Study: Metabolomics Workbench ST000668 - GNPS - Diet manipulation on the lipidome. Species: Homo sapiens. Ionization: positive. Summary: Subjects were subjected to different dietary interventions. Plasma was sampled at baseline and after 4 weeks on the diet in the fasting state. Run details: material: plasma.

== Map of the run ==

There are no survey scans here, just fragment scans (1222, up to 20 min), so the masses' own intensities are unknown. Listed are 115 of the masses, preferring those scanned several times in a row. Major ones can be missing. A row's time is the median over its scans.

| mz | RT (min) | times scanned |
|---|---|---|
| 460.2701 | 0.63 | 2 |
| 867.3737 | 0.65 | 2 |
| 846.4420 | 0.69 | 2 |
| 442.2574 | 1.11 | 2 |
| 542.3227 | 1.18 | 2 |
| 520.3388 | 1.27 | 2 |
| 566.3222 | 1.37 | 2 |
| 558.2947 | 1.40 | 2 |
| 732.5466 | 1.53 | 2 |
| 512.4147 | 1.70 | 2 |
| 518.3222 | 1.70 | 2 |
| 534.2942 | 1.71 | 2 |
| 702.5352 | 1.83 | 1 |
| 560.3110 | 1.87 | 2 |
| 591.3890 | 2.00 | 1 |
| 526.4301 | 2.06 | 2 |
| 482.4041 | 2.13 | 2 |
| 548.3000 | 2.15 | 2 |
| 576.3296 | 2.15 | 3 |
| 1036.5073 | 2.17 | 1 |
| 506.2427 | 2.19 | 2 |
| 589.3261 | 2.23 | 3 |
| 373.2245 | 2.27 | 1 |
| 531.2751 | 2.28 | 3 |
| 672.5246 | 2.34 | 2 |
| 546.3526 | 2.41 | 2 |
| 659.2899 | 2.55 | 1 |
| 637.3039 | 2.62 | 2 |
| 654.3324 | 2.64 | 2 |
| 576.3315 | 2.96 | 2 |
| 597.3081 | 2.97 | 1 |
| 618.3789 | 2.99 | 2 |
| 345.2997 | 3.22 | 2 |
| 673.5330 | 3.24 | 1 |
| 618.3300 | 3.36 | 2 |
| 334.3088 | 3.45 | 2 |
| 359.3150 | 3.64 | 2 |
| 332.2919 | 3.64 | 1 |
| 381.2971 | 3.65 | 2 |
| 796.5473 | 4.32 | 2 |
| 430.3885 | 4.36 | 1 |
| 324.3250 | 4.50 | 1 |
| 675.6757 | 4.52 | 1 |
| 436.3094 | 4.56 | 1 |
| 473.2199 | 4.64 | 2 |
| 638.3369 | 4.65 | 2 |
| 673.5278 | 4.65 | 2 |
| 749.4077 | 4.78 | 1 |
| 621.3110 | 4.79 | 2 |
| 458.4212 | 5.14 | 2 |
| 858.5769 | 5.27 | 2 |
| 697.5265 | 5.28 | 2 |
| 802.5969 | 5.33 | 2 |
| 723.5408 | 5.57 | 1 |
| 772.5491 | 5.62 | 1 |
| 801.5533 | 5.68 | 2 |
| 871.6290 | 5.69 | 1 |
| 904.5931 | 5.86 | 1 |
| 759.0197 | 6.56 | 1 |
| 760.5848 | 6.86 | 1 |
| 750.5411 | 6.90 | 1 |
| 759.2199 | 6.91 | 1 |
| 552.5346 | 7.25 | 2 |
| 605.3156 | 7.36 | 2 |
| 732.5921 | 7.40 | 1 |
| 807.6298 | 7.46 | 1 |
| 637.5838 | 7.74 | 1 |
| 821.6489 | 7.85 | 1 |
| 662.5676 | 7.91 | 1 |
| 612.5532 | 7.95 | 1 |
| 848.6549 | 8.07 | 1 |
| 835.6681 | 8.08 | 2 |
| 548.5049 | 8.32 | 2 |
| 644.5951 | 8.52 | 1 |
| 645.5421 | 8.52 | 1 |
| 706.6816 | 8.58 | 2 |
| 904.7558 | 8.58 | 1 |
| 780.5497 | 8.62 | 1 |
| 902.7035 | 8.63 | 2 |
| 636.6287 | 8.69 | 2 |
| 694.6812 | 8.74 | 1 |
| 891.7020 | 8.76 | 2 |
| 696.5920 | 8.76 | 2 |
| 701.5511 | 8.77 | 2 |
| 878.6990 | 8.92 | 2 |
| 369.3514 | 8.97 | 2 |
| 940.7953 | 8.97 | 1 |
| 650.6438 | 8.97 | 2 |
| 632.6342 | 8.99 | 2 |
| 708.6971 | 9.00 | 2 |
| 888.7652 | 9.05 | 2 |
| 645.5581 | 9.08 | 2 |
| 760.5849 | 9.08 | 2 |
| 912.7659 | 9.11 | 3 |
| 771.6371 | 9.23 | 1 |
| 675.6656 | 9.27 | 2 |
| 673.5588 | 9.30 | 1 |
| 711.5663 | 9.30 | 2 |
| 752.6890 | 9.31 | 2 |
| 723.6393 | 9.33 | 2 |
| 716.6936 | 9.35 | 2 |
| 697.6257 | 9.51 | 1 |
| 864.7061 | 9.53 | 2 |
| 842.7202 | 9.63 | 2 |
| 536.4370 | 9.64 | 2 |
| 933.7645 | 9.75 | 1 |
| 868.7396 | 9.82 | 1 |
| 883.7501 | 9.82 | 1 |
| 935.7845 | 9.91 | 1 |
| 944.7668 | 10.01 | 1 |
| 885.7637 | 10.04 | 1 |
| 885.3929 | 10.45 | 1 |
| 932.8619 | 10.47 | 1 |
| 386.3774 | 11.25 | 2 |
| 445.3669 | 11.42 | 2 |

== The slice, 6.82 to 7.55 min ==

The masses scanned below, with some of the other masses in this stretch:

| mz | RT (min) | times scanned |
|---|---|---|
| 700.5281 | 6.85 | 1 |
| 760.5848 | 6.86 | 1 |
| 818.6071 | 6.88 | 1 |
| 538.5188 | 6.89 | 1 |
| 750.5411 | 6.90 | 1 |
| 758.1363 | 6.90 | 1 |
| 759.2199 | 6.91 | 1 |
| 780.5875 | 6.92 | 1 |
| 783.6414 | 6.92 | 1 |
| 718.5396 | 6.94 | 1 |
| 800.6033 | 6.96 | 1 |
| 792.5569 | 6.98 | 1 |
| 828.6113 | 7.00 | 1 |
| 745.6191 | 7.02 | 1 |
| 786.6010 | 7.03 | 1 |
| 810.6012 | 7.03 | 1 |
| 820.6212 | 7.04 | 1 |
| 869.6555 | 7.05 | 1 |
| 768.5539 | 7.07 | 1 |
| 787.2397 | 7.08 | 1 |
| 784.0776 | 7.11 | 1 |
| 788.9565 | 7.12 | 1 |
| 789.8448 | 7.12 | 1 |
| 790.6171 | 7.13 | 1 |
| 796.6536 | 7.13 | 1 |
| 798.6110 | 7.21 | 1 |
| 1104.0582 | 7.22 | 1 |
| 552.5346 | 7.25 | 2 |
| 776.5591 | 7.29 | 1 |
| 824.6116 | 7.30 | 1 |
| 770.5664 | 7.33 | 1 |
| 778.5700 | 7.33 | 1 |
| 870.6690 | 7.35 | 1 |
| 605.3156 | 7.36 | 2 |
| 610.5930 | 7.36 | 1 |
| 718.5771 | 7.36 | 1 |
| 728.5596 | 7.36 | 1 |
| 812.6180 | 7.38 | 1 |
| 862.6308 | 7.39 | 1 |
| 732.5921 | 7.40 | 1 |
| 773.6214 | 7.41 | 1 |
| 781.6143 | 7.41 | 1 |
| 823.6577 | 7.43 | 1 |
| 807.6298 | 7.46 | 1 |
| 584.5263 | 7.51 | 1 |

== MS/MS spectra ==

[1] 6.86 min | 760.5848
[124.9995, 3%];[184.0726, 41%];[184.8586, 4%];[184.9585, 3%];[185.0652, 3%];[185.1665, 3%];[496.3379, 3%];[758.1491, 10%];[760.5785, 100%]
PC 34:1, C42H82NO8P, [M+H]+; phosphatidylcholine by its class-specific fragments.
Peak formulas, by exact mass:
124.9995 C2H6O4P+
184.0726 C5H15NO4P+
496.3379 C24H51NO7P+
760.5785 precursor

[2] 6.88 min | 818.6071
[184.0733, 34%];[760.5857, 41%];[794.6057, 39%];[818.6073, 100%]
Lipid: PC O-40:7 (C48H84NO7P, [M+H]+). Sum composition; the individual chains are not resolved.
Peak formulas, by exact mass:
184.0733 C5H15NO4P+
818.6073 precursor

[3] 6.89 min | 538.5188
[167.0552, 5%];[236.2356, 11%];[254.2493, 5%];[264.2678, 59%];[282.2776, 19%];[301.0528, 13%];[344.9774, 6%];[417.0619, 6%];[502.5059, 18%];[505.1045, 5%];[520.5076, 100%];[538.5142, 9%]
[M+H]+ of Cer 18:1;O2/16:0, C34H67NO3 (rule-based lipid annotation). Double-bond positions are not determined.
Peak formulas, by exact mass:
264.2678 C18H34N+
282.2776 C18H36NO+
520.5076 C34H66NO2+ (H2O lost)
538.5142 precursor

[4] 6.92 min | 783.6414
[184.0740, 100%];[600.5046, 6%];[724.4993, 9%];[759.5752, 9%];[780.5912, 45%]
[M+H]+ of SM 40:3;O2, C45H87N2O6P (rule-based lipid annotation). Only the total of carbons and double bonds is known.
Peak formulas, by exact mass:
184.0740 C5H15NO4P+

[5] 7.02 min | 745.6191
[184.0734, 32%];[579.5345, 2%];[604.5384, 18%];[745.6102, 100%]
[M+H]+ of SM 37:1;O2, C42H85N2O6P (rule-based lipid annotation).
Peak formulas, by exact mass:
184.0734 C5H15NO4P+

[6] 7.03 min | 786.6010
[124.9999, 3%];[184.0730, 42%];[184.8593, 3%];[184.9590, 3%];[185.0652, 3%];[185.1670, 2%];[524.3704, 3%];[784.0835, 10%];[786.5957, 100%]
PC 36:2, C44H84NO8P, [M+H]+; phosphatidylcholine by its class-specific fragments.
Peak formulas, by exact mass:
124.9999 C2H6O4P+
184.0730 C5H15NO4P+
524.3704 C26H55NO7P+
786.5957 precursor

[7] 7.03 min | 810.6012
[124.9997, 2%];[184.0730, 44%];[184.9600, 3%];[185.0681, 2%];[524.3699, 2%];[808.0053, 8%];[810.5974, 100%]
Lipid: PC 38:4 (C46H84NO8P, [M+H]+).
Peak formulas, by exact mass:
124.9997 C2H6O4P+
184.0730 C5H15NO4P+
524.3699 C26H55NO7P+
810.5974 precursor

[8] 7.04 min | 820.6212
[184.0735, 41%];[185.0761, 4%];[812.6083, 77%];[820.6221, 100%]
[M+H]+ of PC O-40:6, C48H86NO7P (rule-based lipid annotation). Sum composition; the individual chains are not resolved.
Peak formulas, by exact mass:
184.0735 C5H15NO4P+
820.6221 precursor

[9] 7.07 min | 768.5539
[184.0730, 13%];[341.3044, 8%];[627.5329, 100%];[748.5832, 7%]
Composition C43H79NO8P+; not identified further. Class: Glycerophospholipids.
Peak formulas, by exact mass:
184.0730 C5H15NO4P+
341.3044 C21H41O3+
627.5329 C41H71O4+ (C2H8NO4P lost)

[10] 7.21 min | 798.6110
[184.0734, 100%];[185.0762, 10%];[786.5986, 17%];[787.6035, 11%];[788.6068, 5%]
Likely the lipid SM 39:5;O3 (C44H81N2O7P, [M+NH4]+).
Peak formulas, by exact mass:
184.0734 C5H15NO4P+

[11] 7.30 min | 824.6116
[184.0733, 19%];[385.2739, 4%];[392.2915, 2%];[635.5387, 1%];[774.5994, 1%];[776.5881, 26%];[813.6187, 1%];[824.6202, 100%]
Ion formula probably C47H87NO8P+. This scan alone may not settle the call.

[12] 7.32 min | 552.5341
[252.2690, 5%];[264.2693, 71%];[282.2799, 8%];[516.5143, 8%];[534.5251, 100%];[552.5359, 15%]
Level 3: Cer 18:1;O2/17:0 | C35H69NO3 | [M+H]+. Double-bond positions are not determined.
Peak formulas, by exact mass:
252.2690 C17H34N+
264.2693 C18H34N+
282.2799 C18H36NO+
516.5143 C35H66NO+ (2 H2O lost)
534.5251 C35H68NO2+ (H2O lost)
552.5359 precursor

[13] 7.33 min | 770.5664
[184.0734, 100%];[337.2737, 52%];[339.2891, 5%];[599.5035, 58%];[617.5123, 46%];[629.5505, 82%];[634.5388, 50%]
Ion formula probably C43H81NO8P+. Class: Glycerophospholipids.
Peak formulas, by exact mass:
184.0734 C5H15NO4P+
337.2737 C21H37O3+
339.2891 C21H39O3+
599.5035 C39H67O4+
617.5123 C39H69O5+ (C4H12NO3P lost)
629.5505 C41H73O4+ (C2H8NO4P lost)
634.5388 C39H72NO5+ (C4H9O3P lost)

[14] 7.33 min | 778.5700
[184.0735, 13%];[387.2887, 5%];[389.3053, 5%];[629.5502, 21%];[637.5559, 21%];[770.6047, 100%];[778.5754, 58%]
Composition C45H81NO7P+; not identified further.

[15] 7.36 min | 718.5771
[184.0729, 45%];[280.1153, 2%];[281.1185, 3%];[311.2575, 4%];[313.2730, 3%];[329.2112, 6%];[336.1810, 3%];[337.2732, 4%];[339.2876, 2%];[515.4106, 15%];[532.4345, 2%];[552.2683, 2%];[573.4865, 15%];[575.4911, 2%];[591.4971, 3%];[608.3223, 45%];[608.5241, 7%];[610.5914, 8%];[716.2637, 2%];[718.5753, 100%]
[M+H]+ of PC O-32:1, C40H80NO7P (rule-based lipid annotation). Sum composition; the individual chains are not resolved.
Peak formulas, by exact mass:
184.0729 C5H15NO4P+
311.2575 C19H35O3+
313.2730 C19H37O3+
329.2112 C21H29O3+
337.2732 C21H37O3+
339.2876 C21H39O3+
573.4865 C37H65O4+
718.5753 precursor

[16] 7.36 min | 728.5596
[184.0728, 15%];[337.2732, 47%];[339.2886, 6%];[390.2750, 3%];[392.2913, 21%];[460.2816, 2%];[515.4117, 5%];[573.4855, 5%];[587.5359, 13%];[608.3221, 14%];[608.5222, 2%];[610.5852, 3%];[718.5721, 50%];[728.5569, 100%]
Composition C41H79NO7P+; not identified further. Class: Glycerophospholipids.
Peak formulas, by exact mass:
184.0728 C5H15NO4P+
337.2732 C21H37O3+
339.2886 C21H39O3+
390.2750 C20H41NO4P+
392.2913 C20H43NO4P+
460.2816 C23H43NO6P+
573.4855 C37H65O4+
728.5569 precursor

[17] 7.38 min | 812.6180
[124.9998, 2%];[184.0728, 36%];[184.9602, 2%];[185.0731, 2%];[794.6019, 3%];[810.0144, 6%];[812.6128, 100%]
Lipid: PC 38:3 (C46H86NO8P, [M+H]+).
Peak formulas, by exact mass:
124.9998 C2H6O4P+
184.0728 C5H15NO4P+
794.6019 C46H85NO7P+ (H2O lost)
812.6128 precursor

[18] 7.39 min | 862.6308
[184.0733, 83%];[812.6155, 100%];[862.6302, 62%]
[M+H]+ of PC 42:6, C50H88NO8P (rule-based lipid annotation). Sum composition; the individual chains are not resolved.
Peak formulas, by exact mass:
184.0733 C5H15NO4P+
812.6155 C46H87NO8P+ (C4H2 lost)
862.6302 precursor

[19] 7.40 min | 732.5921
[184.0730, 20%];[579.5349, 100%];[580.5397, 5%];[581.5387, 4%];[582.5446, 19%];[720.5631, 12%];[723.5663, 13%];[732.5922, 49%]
Likely the lipid PE O-36:1 (C41H82NO7P, [M+H]+). This scan alone may not settle the call.
Peak formulas, by exact mass:
184.0730 C5H15NO4P+
579.5349 C37H71O4+ (C4H12NO3P lost)
582.5446 C36H72NO4+ (C5H11O3P lost)
732.5922 precursor

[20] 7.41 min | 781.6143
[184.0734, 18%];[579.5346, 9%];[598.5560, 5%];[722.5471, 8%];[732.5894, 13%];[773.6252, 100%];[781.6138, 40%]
Ion formula probably C43H87N2NaO6P+. This scan alone may not settle the call. Much of the strong signal is not assigned to this ion.

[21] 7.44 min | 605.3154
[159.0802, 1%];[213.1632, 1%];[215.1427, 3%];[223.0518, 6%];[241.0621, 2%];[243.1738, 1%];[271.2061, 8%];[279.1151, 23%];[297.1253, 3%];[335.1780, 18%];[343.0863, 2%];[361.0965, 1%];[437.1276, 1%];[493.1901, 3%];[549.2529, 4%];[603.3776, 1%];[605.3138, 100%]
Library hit: Bis (2,4-di-tert-butylphenyl) pentaerythritol diphosphite; C33H50O6P2; [M+H]+; CC(C)(C)c1ccc(OP2OCC3(CO2)COP(Oc2ccc(C(C)(C)C)cc2C(C)(C)C)OC3)c(C(C)(C)C)c1. Isomers are not excluded.
Peak formulas, by exact mass:
159.0802 C11H11O+
213.1632 C16H21+
215.1427 C15H19O+
223.0518 C11H12O3P+
243.1738 C17H23O+
271.2061 C19H27O+
279.1151 C15H20O3P+
335.1780 C19H28O3P+
605.3138 precursor

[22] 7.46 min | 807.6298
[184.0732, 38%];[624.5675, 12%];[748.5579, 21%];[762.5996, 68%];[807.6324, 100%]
Tentatively the lipid SM 40:2;O2 (C45H89N2O6P, [M+Na]+). This scan alone may not settle the call.
Peak formulas, by exact mass:
624.5675 C40H75NNaO2+ (C5H14NO4P lost)
748.5579 C42H80NNaO6P+ (C3H9N lost)
807.6324 precursor

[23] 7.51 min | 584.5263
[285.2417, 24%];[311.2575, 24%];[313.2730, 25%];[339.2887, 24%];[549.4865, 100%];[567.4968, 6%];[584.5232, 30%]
Fragments are those of a diacylglycerol. Mass fits DG 32:1, C35H66O5, as [M+NH4]+. Only the total of carbons and double bonds is known.
Peak formulas, by exact mass:
285.2417 C17H33O3+
311.2575 C19H35O3+
313.2730 C19H37O3+
339.2887 C21H39O3+
549.4865 C35H65O4+ (H2O + NH3 lost)
567.4968 C35H67O5+ (NH3 lost)
584.5232 precursor

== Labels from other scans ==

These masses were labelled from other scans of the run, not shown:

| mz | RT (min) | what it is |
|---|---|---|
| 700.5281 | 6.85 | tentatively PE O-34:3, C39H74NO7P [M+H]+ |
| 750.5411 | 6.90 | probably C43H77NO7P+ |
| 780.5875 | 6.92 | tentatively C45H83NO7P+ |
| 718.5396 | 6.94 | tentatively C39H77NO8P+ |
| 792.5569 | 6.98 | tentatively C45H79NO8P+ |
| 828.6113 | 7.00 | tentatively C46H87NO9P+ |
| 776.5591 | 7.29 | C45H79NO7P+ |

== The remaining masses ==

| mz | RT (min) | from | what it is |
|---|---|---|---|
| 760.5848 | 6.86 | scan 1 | PC 34:1, C42H82NO8P [M+H]+ |
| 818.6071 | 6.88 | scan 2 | PC O-40:7, C48H84NO7P [M+H]+ |
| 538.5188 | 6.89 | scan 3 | Cer 18:1;O2/16:0, C34H67NO3 [M+H]+ |
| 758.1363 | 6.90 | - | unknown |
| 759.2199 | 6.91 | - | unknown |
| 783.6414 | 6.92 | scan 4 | SM 40:3;O2, C45H87N2O6P [M+H]+ |
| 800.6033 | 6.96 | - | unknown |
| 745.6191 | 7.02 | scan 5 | SM 37:1;O2, C42H85N2O6P [M+H]+ |
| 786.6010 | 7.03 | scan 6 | PC 36:2, C44H84NO8P [M+H]+ |
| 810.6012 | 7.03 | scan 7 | PC 38:4, C46H84NO8P [M+H]+ |
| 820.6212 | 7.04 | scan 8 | PC O-40:6, C48H86NO7P [M+H]+ |
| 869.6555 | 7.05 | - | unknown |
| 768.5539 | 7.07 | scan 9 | C43H79NO8P+ |
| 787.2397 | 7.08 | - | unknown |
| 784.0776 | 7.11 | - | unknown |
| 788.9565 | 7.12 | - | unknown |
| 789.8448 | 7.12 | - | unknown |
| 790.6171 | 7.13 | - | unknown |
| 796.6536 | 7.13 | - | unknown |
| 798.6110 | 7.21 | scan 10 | likely SM 39:5;O3, C44H81N2O7P [M+NH4]+ |
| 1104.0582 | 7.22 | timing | probably [2M+H]+ of the molecule that gives 552.5346 (Cer 18:1;O2/17:0) |
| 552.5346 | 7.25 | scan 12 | Cer 18:1;O2/17:0, C35H69NO3 [M+H]+ |
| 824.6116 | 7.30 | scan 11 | tentatively C47H87NO8P+ |
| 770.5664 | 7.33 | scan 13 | tentatively C43H81NO8P+ |
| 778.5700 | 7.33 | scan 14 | probably C45H81NO7P+ |
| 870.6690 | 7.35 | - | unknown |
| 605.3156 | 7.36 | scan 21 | putatively Bis (2,4-di-tert-butylphenyl) pentaerythritol diphosphite, C33H50O6P2 [M+H]+, usually a lab contaminant |
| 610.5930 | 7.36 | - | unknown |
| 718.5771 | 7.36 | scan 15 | PC O-32:1, C40H80NO7P [M+H]+ |
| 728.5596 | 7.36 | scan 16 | C41H79NO7P+ |
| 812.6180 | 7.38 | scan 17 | PC 38:3, C46H86NO8P [M+H]+ |
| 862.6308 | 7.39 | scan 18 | PC 42:6, C50H88NO8P [M+H]+ |
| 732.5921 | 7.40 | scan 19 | likely PE O-36:1, C41H82NO7P [M+H]+ |
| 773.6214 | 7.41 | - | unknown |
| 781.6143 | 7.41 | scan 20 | tentatively C43H87N2NaO6P+ (the spectrum may be mixed) |
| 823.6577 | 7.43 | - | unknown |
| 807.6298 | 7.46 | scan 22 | tentatively SM 40:2;O2, C45H89N2O6P [M+Na]+ |
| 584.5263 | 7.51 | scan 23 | DG 32:1, C35H66O5 [M+NH4]+ |

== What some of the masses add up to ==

- At 7.25 min, 2 masses probably come from one molecule, Cer 18:1;O2/17:0 (C35H69NO3): 552.5346 [M+H]+ and 1104.0582 [2M+H]+.